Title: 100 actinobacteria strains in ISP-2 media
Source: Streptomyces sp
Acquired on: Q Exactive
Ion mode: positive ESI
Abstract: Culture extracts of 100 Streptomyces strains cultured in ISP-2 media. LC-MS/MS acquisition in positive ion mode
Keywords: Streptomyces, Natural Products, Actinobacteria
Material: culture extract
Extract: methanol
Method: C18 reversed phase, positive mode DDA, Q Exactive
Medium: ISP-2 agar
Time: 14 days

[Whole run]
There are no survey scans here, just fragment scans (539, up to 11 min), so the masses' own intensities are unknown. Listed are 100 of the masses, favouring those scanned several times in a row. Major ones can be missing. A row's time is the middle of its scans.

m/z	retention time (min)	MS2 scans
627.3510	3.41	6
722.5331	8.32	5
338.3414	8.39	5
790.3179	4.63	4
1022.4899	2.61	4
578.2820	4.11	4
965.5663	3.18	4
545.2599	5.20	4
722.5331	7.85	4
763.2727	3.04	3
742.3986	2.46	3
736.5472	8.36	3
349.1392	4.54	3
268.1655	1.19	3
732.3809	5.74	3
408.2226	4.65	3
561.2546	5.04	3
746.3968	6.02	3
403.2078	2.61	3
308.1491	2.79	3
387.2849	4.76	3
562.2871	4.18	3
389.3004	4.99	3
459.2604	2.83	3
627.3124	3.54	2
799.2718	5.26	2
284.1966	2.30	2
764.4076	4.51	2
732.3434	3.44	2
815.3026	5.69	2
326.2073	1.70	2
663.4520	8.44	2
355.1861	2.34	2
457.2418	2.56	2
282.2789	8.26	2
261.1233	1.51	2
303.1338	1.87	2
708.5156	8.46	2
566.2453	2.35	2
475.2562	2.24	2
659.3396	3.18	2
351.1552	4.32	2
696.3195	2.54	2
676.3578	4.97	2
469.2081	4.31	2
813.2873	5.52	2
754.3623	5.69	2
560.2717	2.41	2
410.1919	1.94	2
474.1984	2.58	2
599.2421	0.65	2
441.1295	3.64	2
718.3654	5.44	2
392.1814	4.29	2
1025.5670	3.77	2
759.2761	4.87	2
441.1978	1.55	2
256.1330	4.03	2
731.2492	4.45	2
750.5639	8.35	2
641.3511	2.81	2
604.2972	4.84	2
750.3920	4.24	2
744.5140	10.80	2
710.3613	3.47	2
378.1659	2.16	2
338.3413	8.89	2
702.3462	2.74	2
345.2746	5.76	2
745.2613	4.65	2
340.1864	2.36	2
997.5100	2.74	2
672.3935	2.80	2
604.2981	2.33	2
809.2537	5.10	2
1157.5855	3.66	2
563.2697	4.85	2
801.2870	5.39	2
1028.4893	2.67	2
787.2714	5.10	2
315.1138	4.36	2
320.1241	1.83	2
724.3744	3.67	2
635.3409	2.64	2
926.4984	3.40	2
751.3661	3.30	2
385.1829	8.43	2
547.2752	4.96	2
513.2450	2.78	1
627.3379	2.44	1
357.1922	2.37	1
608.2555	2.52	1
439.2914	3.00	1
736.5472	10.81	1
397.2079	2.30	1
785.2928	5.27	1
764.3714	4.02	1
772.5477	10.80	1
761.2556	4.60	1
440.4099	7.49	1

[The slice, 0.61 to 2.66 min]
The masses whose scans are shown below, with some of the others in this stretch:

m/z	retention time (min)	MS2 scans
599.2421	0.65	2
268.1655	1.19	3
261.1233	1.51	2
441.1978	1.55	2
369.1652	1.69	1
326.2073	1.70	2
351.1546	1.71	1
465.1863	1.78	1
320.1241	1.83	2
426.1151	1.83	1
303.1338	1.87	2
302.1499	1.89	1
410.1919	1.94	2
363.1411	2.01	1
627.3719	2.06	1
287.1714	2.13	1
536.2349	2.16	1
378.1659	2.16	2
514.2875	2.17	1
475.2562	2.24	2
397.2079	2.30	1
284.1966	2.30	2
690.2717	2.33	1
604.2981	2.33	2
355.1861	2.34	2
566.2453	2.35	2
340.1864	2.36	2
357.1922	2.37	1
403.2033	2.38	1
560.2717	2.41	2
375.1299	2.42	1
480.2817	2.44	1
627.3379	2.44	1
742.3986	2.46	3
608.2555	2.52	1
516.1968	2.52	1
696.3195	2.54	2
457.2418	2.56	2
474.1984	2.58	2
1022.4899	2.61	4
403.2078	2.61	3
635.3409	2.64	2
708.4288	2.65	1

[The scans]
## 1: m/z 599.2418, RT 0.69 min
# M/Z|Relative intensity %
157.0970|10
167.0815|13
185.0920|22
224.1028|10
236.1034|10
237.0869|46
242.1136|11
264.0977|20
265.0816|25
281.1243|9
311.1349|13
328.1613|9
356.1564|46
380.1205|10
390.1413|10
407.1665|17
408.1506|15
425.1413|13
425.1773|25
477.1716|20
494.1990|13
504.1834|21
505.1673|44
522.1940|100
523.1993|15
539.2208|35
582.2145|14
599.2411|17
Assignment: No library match. Formula candidates: C23H43N4O10S2+, score 0.16; C31H39N2O8S+, score 0.13. Neutral losses: NH3 to 582.2145, C2H4O2 to 539.2208.

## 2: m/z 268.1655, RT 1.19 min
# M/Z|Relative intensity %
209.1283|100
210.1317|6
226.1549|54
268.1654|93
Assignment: Ion formula C13H22N3O3+; adduct and structure open. Likely class: Carboxylic acids and derivatives.
Fragment ions:
  209.1283 C11H17N2O2+ (C2H5NO lost)
  226.1549 C11H20N3O2+ (C2H2O lost)
  268.1654 C13H22N3O3+ precursor

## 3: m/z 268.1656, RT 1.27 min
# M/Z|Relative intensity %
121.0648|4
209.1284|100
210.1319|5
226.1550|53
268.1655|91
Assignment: C13H22N3O3+; most likely C13H21N3O3 as [M+H]+. No structure assigned. Likely class: Carboxylic acids and derivatives.
Ranked candidates for C13H21N3O3 [M+H]+:
  CC(=O)NCCCCC1NC(=O)C2CCCN2C1=O (in silico): 21%
  none of these: 79%
Fragment ions:
  121.0648 C8H9O+
  209.1284 C11H17N2O2+ (C2H5NO lost)
  226.1550 C11H20N3O2+ (C2H2O lost)
  268.1655 C13H22N3O3+ precursor

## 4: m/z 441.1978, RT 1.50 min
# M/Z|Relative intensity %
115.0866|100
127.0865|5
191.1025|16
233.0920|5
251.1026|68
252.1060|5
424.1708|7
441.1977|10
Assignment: C19H29N4O8+; most likely C19H28N4O8 as [M+H]+. No structure assigned.
Ranked candidates for C19H28N4O8 [M+H]+:
  CC(=O)N(O)CCCC(NC(=O)C(CCCN)NC(=O)c1cccc(O)c1O)C(=O)O (in silico): 12%
  none of these: 88%
Fragment ions:
  115.0866 C5H11N2O+
  127.0865 C6H11N2O+
  191.1025 C7H15N2O4+
  233.0920 C12H13N2O3+
  251.1026 C12H15N2O4+
  424.1708 C19H26N3O8+ (NH3 lost)
  441.1977 C19H29N4O8+ precursor

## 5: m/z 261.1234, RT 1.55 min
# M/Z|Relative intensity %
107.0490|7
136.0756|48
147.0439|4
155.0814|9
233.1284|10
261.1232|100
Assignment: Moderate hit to cyclo(tyrosyl-prolyl), O=C1C(Cc2ccc(O)cc2)N=C(O)C2CCCN12; C14H16N2O3 as [M+H]+. The formula is firmer than the structure. Belongs to Carboxylic acids and derivatives.
Fragment ions:
  107.0490 C7H7O+
  136.0756 C8H10NO+
  147.0439 C9H7O2+
  155.0814 C7H11N2O2+
  233.1284 C13H17N2O2+ (CO lost)
  261.1232 C14H17N2O3+ precursor

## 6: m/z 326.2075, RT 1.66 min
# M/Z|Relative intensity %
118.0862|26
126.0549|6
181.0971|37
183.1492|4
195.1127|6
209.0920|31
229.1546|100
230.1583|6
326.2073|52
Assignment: C16H28N3O4+; most likely C16H27N3O4 as [M+H]+. No structure assigned. Likely class: Polypeptides.
Ranked candidates for C16H27N3O4 [M+H]+:
  Pro-Pro-Ile, CCC(C)C(NC(=O)C1CCCN1C(=O)C1CCCN1)C(=O)O: 20%
  Pro-Pro-Leu, CC(C)CC(NC(=O)C1CCCN1C(=O)C1CCCN1)C(=O)O: 8%
  none of these: 72%
Fragment ions:
  118.0862 C5H12NO2+
  126.0549 C6H8NO2+
  181.0971 C9H13N2O2+
  183.1492 C10H19N2O+
  195.1127 C10H15N2O2+
  209.0920 C10H13N2O3+
  229.1546 C11H21N2O3+ (C5H7NO lost)
  326.2073 C16H28N3O4+ precursor

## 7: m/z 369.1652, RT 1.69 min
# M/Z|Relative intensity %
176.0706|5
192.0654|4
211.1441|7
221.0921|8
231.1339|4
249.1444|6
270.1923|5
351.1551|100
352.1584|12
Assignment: Best ion formula, uncertain: C17H25N2O7+.
Fragment ions:
  176.0706 C10H10NO2+
  192.0654 C10H10NO3+
  211.1441 C11H19N2O2+
  221.0921 C11H13N2O3+
  231.1339 C10H19N2O4+
  249.1444 C10H21N2O5+
  351.1551 C17H23N2O6+ (H2O lost)

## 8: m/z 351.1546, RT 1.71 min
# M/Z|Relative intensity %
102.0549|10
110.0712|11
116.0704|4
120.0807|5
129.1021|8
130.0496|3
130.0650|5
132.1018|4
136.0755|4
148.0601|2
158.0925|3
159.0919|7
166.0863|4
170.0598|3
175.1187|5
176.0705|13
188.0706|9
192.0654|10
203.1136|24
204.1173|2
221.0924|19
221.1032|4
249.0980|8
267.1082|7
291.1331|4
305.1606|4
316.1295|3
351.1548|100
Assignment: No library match. No formula scored well. Neutral losses: C2H4O2 to 291.1331. Small ions: 159.0919 C10H11N2+, 130.0650 C9H8N+, 130.0496 C5H8NO3+, 120.0807 C8H10N+, 116.0704 C5H10NO2+, 110.0712 C5H8N3+, 102.0549 C4H8NO2+. Often a marker: 159.0919 (tryptophan immonium), 130.0650 (indole methylene), 120.0807 (phenylalanine immonium); isomers are possible.

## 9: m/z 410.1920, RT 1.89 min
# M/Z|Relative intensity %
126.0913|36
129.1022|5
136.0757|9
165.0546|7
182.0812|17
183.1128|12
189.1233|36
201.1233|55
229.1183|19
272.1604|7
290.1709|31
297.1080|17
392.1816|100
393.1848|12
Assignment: C19H28N3O7+; most likely C19H27N3O7 as [M+H]+. No structure assigned. Likely class: Carboxylic acids and derivatives.
Fragment ions:
  126.0913 C7H12NO+
  129.1022 C6H13N2O+
  136.0757 C8H10NO+
  165.0546 C9H9O3+
  182.0812 C9H12NO3+
  183.1128 C9H15N2O2+
  189.1233 C8H17N2O3+
  201.1233 C9H17N2O3+
  229.1183 C10H17N2O4+
  272.1604 C12H22N3O4+
  290.1709 C12H24N3O5+
  297.1080 C13H17N2O6+
  392.1816 C19H26N3O6+ (H2O lost)

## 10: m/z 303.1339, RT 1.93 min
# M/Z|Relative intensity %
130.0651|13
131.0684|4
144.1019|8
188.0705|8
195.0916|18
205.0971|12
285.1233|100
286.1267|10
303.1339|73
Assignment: Ion formula C16H19N2O4+; adduct and structure open.
Ranked candidates for C16H18N2O4 [M+H]+:
  Aspergillspin B, OCC(O)C(O)CC(O)c1nccc2c1[nH]c1ccccc12: 39%
  none of these: 61%
Fragment ions:
  130.0651 C9H8N+
  144.1019 C7H14NO2+
  188.0705 C11H10NO2+
  195.0916 C13H11N2+
  205.0971 C11H13N2O2+ (C5H6O2 lost)
  285.1233 C16H17N2O3+ (H2O lost)
  303.1339 C16H19N2O4+ precursor

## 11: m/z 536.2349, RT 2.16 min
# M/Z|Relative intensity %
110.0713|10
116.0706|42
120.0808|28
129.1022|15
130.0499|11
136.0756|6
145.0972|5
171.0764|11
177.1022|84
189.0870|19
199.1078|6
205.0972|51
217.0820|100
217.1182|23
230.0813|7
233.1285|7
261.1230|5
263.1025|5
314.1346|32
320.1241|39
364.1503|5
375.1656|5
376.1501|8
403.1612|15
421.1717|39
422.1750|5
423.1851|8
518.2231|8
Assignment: C24H34N5O9+; most likely C24H33N5O9 as [M+H]+. No structure assigned.
Ranked candidates for C24H33N5O9 [M+H]+:
  NC(CCC(=O)O)C(=O)NC(CO)C(=O)NCC(=O)NC(Cc1ccccc1)C(=O)N1CCCC1C(=O)O (in silico): 11%
  none of these: 89%
Fragment ions:
  110.0713 C5H8N3+
  116.0706 C5H10NO2+
  120.0808 C8H10N+
  129.1022 C6H13N2O+
  130.0499 C5H8NO3+
  136.0756 C8H10NO+
  145.0972 C6H13N2O2+
  171.0764 C7H11N2O3+
  177.1022 C10H13N2O+
  189.0870 C7H13N2O4+
  199.1078 C9H15N2O3+
  205.0972 C11H13N2O2+
  217.0820 C8H13N2O5+
  217.1182 C9H17N2O4+
  230.0813 C13H12NO3+
  233.1285 C13H17N2O2+
  261.1230 C14H17N2O3+
  263.1025 C13H15N2O4+
  314.1346 C13H20N3O6+
  320.1241 C15H18N3O5+
  364.1503 C17H22N3O6+
  376.1501 C18H22N3O6+
  403.1612 C19H23N4O6+
  421.1717 C19H25N4O7+
  423.1851 C19H27N4O7+
  518.2231 C24H32N5O8+ (H2O lost)

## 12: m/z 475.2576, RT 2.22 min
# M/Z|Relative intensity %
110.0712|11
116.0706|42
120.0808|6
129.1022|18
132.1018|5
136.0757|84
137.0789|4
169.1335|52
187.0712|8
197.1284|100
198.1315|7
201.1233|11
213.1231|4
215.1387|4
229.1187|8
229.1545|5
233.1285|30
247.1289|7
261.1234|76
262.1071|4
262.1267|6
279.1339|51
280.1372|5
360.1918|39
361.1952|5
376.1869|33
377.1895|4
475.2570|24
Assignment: C24H35N4O6+; most likely C24H34N4O6 as [M+H]+. No structure assigned. Likely class: Polypeptides.
Ranked candidates for C24H34N4O6 [M+H]+:
  CC(C)C(N)C(=O)N1CCCC1C(=O)NC(Cc1ccc(O)cc1)C(=O)N1CCCC1C(=O)O (in silico): 23%
  none of these: 77%
Fragment ions:
  110.0712 C5H8N3+
  116.0706 C5H10NO2+
  120.0808 C8H10N+
  129.1022 C6H13N2O+
  132.1018 C6H14NO2+
  136.0757 C8H10NO+
  169.1335 C9H17N2O+
  187.0712 C7H11N2O4+
  197.1284 C10H17N2O2+
  201.1233 C9H17N2O3+
  213.1231 C10H17N2O3+
  215.1387 C10H19N2O3+
  229.1187 C10H17N2O4+
  229.1545 C11H21N2O3+
  233.1285 C13H17N2O2+
  247.1289 C10H19N2O5+
  261.1234 C14H17N2O3+
  262.1071 C14H16NO4+
  279.1339 C14H19N2O4+
  360.1918 C19H26N3O4+
  376.1869 C19H26N3O5+ (C5H9NO lost)
  475.2570 C24H35N4O6+ precursor

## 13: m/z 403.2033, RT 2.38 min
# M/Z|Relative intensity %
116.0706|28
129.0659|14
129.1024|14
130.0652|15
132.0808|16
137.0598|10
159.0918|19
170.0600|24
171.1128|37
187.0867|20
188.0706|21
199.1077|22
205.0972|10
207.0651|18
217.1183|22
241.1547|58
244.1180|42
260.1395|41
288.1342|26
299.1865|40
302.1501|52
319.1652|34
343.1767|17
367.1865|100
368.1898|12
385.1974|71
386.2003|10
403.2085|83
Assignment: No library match. No formula scored well. Small ions: 159.0918 C10H11N2+, 132.0808 C9H10N+, 130.0652 C9H8N+, 129.1024 C6H13N2O+, 129.0659 C5H9N2O2+, 116.0706 C5H10NO2+. Often a marker: 159.0918 (tryptophan immonium), 130.0652 (indole methylene); isomers are possible.

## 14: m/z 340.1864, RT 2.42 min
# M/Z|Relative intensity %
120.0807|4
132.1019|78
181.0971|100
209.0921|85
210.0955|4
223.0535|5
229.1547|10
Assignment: C16H26N3O5+; most likely C16H25N3O5 as [M+H]+. No structure assigned.
Ranked candidates for C16H25N3O5 [M+H]+:
  CCC(C)C(NC(=O)C1CCCN1C(=O)C1CCC(=O)N1)C(=O)O (in silico): 7%
  CC(C)CC(NC(=O)C1CCCN1C(=O)C1CCC(=O)N1)C(=O)O (in silico): 4%
  none of these: 89%
Fragment ions:
  120.0807 C8H10N+
  132.1019 C6H14NO2+
  181.0971 C9H13N2O2+
  209.0921 C10H13N2O3+
  229.1547 C11H21N2O3+

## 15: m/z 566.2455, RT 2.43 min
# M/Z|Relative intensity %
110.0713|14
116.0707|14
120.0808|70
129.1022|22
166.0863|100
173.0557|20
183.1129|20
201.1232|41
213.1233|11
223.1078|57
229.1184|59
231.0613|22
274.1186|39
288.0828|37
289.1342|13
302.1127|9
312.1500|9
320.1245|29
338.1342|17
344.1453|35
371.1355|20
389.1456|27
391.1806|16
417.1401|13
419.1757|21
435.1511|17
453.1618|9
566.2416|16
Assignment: C25H36N5O10+; most likely C25H35N5O10 as [M+H]+. No structure assigned. Likely class: Polypeptides.
Fragment ions:
  110.0713 C5H8N3+
  116.0707 C5H10NO2+
  120.0808 C8H10N+
  129.1022 C6H13N2O+
  166.0863 C9H12NO2+
  173.0557 C6H9N2O4+
  183.1129 C9H15N2O2+
  201.1232 C9H17N2O3+
  213.1233 C10H17N2O3+
  223.1078 C11H15N2O3+
  229.1184 C10H17N2O4+
  231.0613 C8H11N2O6+
  274.1186 C14H16N3O3+
  288.0828 C10H14N3O7+
  302.1127 C15H16N3O4+
  312.1500 C9H22N5O7+
  320.1245 C15H18N3O5+
  338.1342 C15H20N3O6+
  344.1453 C14H22N3O7+
  391.1806 C15H27N4O8+
  417.1401 C19H21N4O7+
  419.1757 C16H27N4O9+
  435.1511 C19H23N4O8+
  453.1618 C19H25N4O9+
  566.2416 C25H36N5O10+ precursor

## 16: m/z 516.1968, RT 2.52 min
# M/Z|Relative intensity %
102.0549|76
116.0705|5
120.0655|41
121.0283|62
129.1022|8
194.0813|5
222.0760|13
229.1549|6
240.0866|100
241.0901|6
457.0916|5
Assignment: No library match. No formula scored well. Small ions: 120.0655 C4H10NO3+, 116.0705 C5H10NO2+, 102.0549 C4H8NO2+.

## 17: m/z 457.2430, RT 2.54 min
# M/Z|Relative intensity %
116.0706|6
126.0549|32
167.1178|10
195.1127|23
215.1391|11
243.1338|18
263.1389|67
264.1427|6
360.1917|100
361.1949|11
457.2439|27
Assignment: C24H33N4O5+; most likely C24H32N4O5 as [M+H]+. No structure assigned. Likely class: Polypeptides.
Ranked candidates for C24H32N4O5 [M+H]+:
  O=C(O)C(Cc1ccccc1)NC(=O)C1CCCN1C(=O)C1CCCN1C(=O)C1CCCN1 (in silico): 21%
  none of these: 79%
Fragment ions:
  116.0706 C5H10NO2+
  126.0549 C6H8NO2+
  167.1178 C9H15N2O+
  195.1127 C10H15N2O2+
  215.1391 C10H19N2O3+
  243.1338 C11H19N2O4+
  263.1389 C14H19N2O3+
  360.1917 C19H26N3O4+ (C5H7NO lost)
  457.2439 C24H33N4O5+ precursor

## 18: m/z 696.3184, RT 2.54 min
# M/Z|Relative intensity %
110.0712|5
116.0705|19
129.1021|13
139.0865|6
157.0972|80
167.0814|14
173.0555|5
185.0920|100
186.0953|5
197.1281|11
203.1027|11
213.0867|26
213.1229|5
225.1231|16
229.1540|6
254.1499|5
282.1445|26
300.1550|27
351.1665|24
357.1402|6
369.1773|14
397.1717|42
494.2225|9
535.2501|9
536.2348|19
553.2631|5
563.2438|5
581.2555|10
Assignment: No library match. Formula candidates: C29H50N3O16+, score 0.41. Small ions: 116.0705 C5H10NO2+.

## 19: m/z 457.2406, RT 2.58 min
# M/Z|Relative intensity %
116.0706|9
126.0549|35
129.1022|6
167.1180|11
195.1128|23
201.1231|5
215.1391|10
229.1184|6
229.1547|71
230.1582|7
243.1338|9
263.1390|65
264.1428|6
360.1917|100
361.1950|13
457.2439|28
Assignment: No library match. No formula scored well. Small ions: 116.0706 C5H10NO2+.

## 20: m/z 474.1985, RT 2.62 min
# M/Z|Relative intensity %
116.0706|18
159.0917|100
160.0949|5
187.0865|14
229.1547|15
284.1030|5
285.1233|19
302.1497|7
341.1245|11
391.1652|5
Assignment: C22H28N5O7+; most likely C22H27N5O7 as [M+H]+. No structure assigned. Likely class: Carboxylic acids and derivatives.
Ranked candidates for C22H27N5O7 [M+H]+:
  NCC(=O)NC(CC(=O)O)C(=O)NC(Cc1c[nH]c2ccccc12)C(=O)N1CCCC1C(=O)O (in silico): 22%
  none of these: 78%
Fragment ions:
  116.0706 C5H10NO2+
  159.0917 C10H11N2+
  187.0865 C11H11N2O+
  229.1547 C11H21N2O3+
  284.1030 C15H14N3O3+
  285.1233 C16H17N2O3+
  302.1497 C16H20N3O3+
  341.1245 C17H17N4O4+

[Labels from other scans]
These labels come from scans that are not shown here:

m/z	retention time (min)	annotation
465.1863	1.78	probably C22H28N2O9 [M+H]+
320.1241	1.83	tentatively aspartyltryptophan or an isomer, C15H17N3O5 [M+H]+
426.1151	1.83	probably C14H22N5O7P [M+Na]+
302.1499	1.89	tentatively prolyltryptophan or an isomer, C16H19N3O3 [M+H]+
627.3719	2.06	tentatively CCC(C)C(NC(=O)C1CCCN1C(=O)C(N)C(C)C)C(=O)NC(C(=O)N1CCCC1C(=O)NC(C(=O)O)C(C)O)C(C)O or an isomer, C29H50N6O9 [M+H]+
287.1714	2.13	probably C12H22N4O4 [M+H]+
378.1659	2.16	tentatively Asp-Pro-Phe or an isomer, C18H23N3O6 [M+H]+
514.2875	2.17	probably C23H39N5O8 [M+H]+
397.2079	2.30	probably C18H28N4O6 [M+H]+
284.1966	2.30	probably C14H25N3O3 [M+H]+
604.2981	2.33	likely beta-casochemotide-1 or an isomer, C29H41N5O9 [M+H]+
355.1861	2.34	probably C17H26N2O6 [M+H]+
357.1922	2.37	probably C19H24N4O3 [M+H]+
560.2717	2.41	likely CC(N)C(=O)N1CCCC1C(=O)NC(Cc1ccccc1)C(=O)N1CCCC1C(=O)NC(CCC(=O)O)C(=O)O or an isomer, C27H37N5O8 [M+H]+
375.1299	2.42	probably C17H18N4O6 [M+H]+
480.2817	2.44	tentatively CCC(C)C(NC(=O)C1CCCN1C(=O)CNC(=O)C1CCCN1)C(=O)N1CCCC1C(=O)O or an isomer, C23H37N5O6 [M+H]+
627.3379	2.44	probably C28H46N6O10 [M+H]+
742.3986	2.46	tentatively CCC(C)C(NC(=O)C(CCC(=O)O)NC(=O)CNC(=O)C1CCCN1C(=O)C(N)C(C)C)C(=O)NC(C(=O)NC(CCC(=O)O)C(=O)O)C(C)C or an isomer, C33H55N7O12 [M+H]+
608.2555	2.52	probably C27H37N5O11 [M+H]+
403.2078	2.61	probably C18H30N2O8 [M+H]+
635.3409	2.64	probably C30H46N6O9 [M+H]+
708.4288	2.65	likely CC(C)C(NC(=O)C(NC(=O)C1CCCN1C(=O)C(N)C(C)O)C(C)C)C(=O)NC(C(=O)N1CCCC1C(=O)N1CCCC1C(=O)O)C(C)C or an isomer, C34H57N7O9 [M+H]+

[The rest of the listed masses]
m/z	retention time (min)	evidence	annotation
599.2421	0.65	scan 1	not assigned
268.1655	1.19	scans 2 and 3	probably C13H21N3O3 [M+H]+
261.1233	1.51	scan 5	tentatively cyclo(tyrosyl-prolyl) or an isomer, C14H16N2O3 [M+H]+
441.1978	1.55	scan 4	probably C19H28N4O8 [M+H]+
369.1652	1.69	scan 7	tentatively C17H25N2O7+
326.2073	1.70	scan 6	probably C16H27N3O4 [M+H]+
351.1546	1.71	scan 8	not assigned
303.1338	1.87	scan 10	C16H19N2O4+
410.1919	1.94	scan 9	probably C19H27N3O7 [M+H]+
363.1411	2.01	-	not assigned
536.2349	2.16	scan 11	probably C24H33N5O9 [M+H]+
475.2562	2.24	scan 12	probably C24H34N4O6 [M+H]+
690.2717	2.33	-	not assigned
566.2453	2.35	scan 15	probably C25H35N5O10 [M+H]+
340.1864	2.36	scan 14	probably C16H25N3O5 [M+H]+
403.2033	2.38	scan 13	not assigned
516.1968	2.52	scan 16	not assigned
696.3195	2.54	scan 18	not assigned
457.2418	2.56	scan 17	probably C24H32N4O5 [M+H]+
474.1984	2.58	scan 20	probably C22H27N5O7 [M+H]+
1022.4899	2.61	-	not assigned